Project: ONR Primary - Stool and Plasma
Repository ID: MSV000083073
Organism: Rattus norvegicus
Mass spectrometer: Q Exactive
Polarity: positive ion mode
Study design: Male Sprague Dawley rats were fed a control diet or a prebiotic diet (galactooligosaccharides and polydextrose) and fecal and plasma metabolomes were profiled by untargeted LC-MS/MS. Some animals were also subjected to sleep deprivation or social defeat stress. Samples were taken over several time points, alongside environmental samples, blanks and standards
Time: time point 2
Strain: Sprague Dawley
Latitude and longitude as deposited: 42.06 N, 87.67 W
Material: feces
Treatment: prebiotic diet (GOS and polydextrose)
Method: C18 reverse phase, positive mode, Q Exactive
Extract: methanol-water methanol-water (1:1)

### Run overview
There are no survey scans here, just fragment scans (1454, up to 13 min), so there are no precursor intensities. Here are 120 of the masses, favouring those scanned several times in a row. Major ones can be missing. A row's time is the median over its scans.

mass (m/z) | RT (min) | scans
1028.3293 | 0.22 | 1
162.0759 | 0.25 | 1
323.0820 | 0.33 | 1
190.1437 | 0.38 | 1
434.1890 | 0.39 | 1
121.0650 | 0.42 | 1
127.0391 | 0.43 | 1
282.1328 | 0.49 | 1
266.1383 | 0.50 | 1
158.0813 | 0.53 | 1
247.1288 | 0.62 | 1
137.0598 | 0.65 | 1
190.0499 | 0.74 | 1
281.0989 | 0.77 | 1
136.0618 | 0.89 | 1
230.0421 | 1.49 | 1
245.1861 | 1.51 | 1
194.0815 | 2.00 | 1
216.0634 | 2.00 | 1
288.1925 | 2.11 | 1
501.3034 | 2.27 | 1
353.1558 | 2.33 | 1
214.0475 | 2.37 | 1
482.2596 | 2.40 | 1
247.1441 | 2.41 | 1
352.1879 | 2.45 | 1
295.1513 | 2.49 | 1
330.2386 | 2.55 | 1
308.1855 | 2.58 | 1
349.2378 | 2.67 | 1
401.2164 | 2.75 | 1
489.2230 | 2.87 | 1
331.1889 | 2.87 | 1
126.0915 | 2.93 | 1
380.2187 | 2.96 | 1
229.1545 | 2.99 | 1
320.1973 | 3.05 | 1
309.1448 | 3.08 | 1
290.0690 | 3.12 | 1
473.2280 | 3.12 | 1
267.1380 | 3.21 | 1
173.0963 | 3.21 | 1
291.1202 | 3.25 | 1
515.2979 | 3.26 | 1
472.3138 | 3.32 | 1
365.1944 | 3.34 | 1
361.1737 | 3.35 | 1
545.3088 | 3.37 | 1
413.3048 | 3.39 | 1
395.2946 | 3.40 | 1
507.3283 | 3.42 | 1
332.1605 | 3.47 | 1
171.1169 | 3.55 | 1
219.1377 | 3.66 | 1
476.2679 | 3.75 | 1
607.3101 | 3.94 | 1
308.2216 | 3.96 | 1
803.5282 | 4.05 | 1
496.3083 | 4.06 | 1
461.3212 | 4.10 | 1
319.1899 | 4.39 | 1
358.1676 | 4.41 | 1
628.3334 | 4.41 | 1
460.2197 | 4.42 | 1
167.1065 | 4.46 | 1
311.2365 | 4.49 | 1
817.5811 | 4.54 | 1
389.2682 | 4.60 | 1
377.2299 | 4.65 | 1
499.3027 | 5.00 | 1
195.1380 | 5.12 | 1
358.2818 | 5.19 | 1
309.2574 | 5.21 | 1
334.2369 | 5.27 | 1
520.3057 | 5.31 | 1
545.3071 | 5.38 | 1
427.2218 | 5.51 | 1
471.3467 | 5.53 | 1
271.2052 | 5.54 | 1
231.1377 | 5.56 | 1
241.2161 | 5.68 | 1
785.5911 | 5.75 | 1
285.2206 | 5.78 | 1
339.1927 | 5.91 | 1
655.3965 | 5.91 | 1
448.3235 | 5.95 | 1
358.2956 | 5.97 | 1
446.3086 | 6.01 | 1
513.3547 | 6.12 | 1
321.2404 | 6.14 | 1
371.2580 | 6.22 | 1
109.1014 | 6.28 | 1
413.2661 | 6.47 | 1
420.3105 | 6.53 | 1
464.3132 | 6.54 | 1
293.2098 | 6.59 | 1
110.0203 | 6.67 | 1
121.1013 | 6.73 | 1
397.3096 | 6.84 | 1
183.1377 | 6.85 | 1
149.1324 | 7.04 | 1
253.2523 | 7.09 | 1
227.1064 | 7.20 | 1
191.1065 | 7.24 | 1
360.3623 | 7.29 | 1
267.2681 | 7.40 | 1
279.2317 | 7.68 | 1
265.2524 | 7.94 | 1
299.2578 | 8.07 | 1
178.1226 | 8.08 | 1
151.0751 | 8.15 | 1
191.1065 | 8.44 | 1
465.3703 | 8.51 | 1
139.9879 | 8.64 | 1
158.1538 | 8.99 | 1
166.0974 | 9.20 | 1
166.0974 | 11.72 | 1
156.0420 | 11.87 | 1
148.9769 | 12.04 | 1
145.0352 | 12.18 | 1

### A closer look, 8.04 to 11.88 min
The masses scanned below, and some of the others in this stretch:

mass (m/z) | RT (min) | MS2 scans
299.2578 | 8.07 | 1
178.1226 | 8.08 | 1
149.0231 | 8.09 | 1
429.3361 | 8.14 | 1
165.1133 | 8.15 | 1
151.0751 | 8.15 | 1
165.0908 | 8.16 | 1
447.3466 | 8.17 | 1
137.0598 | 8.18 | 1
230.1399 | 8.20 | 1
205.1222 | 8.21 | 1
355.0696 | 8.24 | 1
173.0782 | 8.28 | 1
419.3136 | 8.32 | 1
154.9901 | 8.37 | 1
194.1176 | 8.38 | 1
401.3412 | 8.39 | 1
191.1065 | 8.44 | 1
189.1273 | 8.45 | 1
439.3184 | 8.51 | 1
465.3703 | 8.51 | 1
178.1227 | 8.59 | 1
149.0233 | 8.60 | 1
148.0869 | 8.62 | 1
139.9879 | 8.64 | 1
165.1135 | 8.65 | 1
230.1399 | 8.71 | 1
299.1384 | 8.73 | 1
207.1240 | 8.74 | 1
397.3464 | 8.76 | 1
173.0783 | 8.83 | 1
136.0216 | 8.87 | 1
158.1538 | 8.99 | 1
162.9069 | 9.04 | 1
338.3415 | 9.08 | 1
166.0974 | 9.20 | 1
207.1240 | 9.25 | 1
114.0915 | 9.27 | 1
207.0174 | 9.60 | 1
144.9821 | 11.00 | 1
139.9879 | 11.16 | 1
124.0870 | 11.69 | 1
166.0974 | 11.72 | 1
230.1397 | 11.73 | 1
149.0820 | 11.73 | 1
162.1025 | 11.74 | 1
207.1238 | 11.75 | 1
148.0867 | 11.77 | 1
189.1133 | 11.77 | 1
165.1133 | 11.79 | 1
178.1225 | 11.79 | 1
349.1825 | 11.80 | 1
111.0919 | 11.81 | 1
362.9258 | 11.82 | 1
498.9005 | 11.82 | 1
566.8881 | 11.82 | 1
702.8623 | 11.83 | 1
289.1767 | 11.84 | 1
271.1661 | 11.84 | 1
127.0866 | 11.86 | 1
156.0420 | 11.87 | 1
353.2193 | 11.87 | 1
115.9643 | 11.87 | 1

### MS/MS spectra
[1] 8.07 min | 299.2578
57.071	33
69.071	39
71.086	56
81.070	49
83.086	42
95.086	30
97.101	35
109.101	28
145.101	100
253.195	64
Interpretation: The ion is C18H35O3+. Estimated probability 1.00.

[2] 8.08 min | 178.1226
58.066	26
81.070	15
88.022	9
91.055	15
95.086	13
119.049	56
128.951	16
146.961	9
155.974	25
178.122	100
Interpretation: Likely formula C11H16NO ([M]+, ion C11H16NO+). Estimated probability 0.85.
Possible structures for C11H16NO [M]+ (probability): 0.35 (2-formylphenyl)methyl-trimethylazanium, C[N+](C)(C)Cc1ccccc1C=O; 0.14 trimethyl(phenacyl)azanium, C[N+](C)(C)CC(=O)c1ccccc1; 0.12 (3-formylphenyl)methyl-trimethylazanium, C[N+](C)(C)Cc1cccc(C=O)c1; 0.10 (4-formylphenyl)methyl-trimethylazanium, C[N+](C)(C)Cc1ccc(C=O)cc1; 0.29 other

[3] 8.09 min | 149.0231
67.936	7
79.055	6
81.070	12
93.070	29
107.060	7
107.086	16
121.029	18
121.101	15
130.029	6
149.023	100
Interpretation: Tentative composition C8H5O3+.

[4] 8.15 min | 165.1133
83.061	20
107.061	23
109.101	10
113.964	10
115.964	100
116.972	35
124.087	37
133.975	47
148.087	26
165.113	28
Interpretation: Tentative composition C8H13N4+. Some main peaks are unassigned, so the spectrum may be mixed.

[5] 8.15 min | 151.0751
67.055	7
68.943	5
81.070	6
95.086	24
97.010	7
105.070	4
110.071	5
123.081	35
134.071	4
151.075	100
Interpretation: The ion is C9H11O2+. Estimated probability 0.99.

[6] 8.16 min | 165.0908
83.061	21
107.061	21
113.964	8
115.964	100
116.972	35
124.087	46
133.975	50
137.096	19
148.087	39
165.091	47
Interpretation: Tentative composition C10H13O2+. Some main peaks are unassigned, so the spectrum may be mixed.

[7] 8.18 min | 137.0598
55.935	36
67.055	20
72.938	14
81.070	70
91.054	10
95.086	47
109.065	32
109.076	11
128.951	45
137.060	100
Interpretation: The ion is C8H9O2+.

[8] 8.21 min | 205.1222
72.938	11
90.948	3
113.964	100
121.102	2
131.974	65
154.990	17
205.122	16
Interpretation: Reads as inorganic or metal-containing ion. Estimated probability 0.80.

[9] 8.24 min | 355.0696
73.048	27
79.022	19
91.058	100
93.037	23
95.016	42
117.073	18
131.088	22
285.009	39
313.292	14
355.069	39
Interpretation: Reads as siloxane background ion. A better scan would help confirm this. Estimated probability 0.93.

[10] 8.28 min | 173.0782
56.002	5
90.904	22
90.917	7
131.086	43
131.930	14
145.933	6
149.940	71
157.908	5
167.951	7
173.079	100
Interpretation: Reads as inorganic or metal-containing ion. A better scan would help confirm this. Estimated probability 0.78.

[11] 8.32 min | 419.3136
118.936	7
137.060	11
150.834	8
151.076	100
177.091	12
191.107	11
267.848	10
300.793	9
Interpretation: The ion is C26H43O4+. Estimated probability 0.99.

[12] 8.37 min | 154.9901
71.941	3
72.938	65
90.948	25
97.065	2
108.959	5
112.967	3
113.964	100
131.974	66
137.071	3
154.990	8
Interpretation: Reads as inorganic or metal-containing ion. Estimated probability 0.80.

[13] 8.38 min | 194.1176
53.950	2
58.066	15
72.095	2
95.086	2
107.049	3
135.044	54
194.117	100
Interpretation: Assigned product ions: 135.044 C8H7O2+, 107.049 C7H7O+, 58.066 C3H8N+. Tentatively (4-carboxyphenyl)methyl-trimethylazanium, C[N+](C)(C)Cc1ccc(C(=O)O)cc1 (C11H16NO2, [M]+). Estimated probability 0.58.
Possible structures for C11H16NO2 [M]+ (probability): 0.58 (4-carboxyphenyl)methyl-trimethylazanium, C[N+](C)(C)Cc1ccc(C(=O)O)cc1; 0.06 (3-carboxyphenyl)methyl-trimethylazanium, C[N+](C)(C)Cc1cccc(C(=O)O)c1; 0.36 other

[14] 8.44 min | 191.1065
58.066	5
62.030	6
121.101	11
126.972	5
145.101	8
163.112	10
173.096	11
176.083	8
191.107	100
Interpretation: The ion is C12H15O2+. Estimated probability 0.98.
Possible structures for C12H14O2 [M+H]+ (probability): 0.09 2,2,3,5-tetramethyl-1-benzofuran-4-one, CC1=CC=C2OC(C)(C)C(C)=C2C1=O; 0.05 O=C1C=C(O)C2C1C1CCC2C12CC2; 0.05 2-ethylidene-3,4-dimethylideneocta-5,7-dienoic acid, C=CC=CC(=C)C(=C)C(=CC)C(=O)O; 0.81 other

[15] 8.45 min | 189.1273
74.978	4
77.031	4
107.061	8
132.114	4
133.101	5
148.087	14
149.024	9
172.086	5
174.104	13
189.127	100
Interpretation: Tentative composition C13H17O+. This spectrum alone may not be enough to confirm it.

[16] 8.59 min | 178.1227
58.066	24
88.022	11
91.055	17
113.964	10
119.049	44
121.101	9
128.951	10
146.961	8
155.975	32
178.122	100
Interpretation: Assigned product ions: 119.049 C8H7O+, 91.055 C7H7+, 58.066 C3H8N+. The ion is C11H16NO+. Estimated probability 1.00.
Possible structures for C11H16NO [M]+ (probability): 0.28 (2-formylphenyl)methyl-trimethylazanium, C[N+](C)(C)Cc1ccccc1C=O; 0.17 trimethyl(phenacyl)azanium, C[N+](C)(C)CC(=O)c1ccccc1; 0.11 (3-formylphenyl)methyl-trimethylazanium, C[N+](C)(C)Cc1cccc(C=O)c1; 0.07 (4-formylphenyl)methyl-trimethylazanium, C[N+](C)(C)Cc1ccc(C=O)cc1; 0.37 other

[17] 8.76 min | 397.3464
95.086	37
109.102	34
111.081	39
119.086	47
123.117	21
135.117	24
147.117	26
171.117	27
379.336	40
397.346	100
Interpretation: Fragment formulas: 379.336 C28H43+, 119.086 C9H11+, 111.081 C7H11O+, 95.086 C7H11+. The ion is C28H45O+. Estimated probability 1.00. Likely class: Steroids and steroid derivatives.

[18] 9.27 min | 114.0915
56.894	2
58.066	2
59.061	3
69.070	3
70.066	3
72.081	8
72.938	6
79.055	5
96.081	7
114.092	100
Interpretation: Peaks explained: 96.081 C6H10N+, 72.081 C4H10N+. The ion is C6H12NO+. Estimated probability 1.00.

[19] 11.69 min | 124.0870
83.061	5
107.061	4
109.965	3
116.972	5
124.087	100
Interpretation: The ion is C6H10N3+. Estimated probability 1.00.

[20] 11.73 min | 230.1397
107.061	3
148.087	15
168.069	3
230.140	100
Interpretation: Likely formula C12H15N5 ([M+H]+, ion C12H16N5+). Estimated probability 0.90.

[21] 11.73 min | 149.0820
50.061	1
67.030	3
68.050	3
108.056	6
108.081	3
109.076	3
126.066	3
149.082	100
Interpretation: The ion is C7H9N4+. Estimated probability 1.00.

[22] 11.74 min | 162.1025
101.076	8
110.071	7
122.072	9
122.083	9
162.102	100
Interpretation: Likely formula C9H11N3 ([M+H]+, ion C9H12N3+). Estimated probability 0.94.
Possible structures for C9H11N3 [M+H]+ (probability): 0.10 N-but-3-ynyl-5-methylpyridazin-3-amine, C#CCCNc1cc(C)cnn1; 0.05 N-but-3-ynyl-6-methylpyridazin-3-amine, C#CCCNc1ccc(C)nn1; 0.03 4-N-but-3-ynylpyridine-2,4-diamine, C#CCCNc1ccnc(N)c1; 0.82 other

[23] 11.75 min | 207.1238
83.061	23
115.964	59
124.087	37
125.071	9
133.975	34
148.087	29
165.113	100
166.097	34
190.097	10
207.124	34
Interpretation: The ion is C10H15N4O+. Estimated probability 0.95.

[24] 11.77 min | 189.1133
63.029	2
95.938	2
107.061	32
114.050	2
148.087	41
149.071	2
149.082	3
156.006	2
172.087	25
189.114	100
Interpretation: The ion is C10H13N4+. Estimated probability 0.99.

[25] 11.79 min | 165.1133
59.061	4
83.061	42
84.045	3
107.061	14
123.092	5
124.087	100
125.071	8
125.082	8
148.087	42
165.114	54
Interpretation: Peaks explained: 148.087 C8H10N3+, 124.087 C6H10N3+, 83.061 C4H7N2+. The ion is C8H13N4+. Estimated probability 1.00.

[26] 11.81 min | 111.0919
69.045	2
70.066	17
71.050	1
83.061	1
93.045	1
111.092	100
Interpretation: The ion is C6H11N2+. Estimated probability 1.00.

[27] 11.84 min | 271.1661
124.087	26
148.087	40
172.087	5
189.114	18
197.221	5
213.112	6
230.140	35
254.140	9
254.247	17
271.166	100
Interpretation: The ion is C14H19N6+. Another ion of the same compound would help confirm this. Estimated probability 0.97.

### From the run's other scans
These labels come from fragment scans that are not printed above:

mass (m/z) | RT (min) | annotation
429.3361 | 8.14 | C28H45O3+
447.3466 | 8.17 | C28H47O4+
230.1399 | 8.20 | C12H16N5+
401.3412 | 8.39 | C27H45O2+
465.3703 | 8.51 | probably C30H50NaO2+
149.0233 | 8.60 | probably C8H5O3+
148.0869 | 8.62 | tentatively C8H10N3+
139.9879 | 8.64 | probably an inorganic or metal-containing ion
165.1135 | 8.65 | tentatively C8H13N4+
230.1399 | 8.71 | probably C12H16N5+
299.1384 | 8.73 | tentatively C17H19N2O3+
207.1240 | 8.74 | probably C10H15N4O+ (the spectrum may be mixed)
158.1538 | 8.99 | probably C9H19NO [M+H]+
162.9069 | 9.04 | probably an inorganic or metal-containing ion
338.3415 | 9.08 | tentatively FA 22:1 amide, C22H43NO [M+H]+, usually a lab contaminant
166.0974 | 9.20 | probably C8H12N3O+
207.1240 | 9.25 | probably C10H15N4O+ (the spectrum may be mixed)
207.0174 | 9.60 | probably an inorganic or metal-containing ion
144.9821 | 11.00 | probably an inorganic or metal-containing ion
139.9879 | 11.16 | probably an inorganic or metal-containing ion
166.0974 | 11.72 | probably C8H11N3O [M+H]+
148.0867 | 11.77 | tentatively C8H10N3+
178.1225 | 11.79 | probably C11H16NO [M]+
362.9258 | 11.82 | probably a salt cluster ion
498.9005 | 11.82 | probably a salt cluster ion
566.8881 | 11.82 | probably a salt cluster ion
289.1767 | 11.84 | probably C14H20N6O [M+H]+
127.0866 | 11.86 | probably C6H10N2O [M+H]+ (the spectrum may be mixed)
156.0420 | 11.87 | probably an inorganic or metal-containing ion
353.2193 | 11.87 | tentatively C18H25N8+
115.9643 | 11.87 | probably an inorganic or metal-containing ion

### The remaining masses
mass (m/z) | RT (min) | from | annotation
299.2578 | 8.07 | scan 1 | C18H35O3+
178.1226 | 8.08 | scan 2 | probably C11H16NO [M]+
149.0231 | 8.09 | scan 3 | tentatively C8H5O3+
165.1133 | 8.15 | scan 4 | tentatively C8H13N4+ (the spectrum may be mixed)
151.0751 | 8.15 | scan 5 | C9H11O2+
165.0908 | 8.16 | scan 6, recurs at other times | tentatively C10H13O2+ (the spectrum may be mixed) (perhaps background, or a peak's tail)
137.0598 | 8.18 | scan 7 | probably C8H9O2+
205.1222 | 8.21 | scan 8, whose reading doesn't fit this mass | unknown
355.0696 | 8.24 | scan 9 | probably a siloxane background ion
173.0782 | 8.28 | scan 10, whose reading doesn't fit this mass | unknown
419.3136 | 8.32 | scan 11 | C26H43O4+
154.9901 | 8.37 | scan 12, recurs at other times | probably an inorganic or metal-containing ion (perhaps background, or a peak's tail)
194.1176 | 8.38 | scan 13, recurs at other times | tentatively (4-carboxyphenyl)methyl-trimethylazanium, C11H16NO2 [M]+, usually a lab contaminant (perhaps background, or a peak's tail)
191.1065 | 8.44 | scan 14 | C12H15O2+
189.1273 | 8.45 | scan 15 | tentatively C13H17O+
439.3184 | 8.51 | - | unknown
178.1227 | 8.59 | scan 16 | C11H16NO+
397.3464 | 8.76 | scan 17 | C28H45O+
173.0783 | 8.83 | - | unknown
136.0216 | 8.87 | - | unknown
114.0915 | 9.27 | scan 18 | C6H12NO+
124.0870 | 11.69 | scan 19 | C6H10N3+
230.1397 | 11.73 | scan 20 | probably C12H15N5 [M+H]+
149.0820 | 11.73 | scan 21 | C7H9N4+
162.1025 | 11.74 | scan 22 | probably C9H11N3 [M+H]+
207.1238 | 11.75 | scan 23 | C10H15N4O+
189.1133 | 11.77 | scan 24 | C10H13N4+
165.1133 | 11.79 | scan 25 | C8H13N4+
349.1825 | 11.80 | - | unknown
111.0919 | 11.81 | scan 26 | C6H11N2+
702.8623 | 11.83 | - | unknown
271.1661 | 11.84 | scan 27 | probably C14H19N6+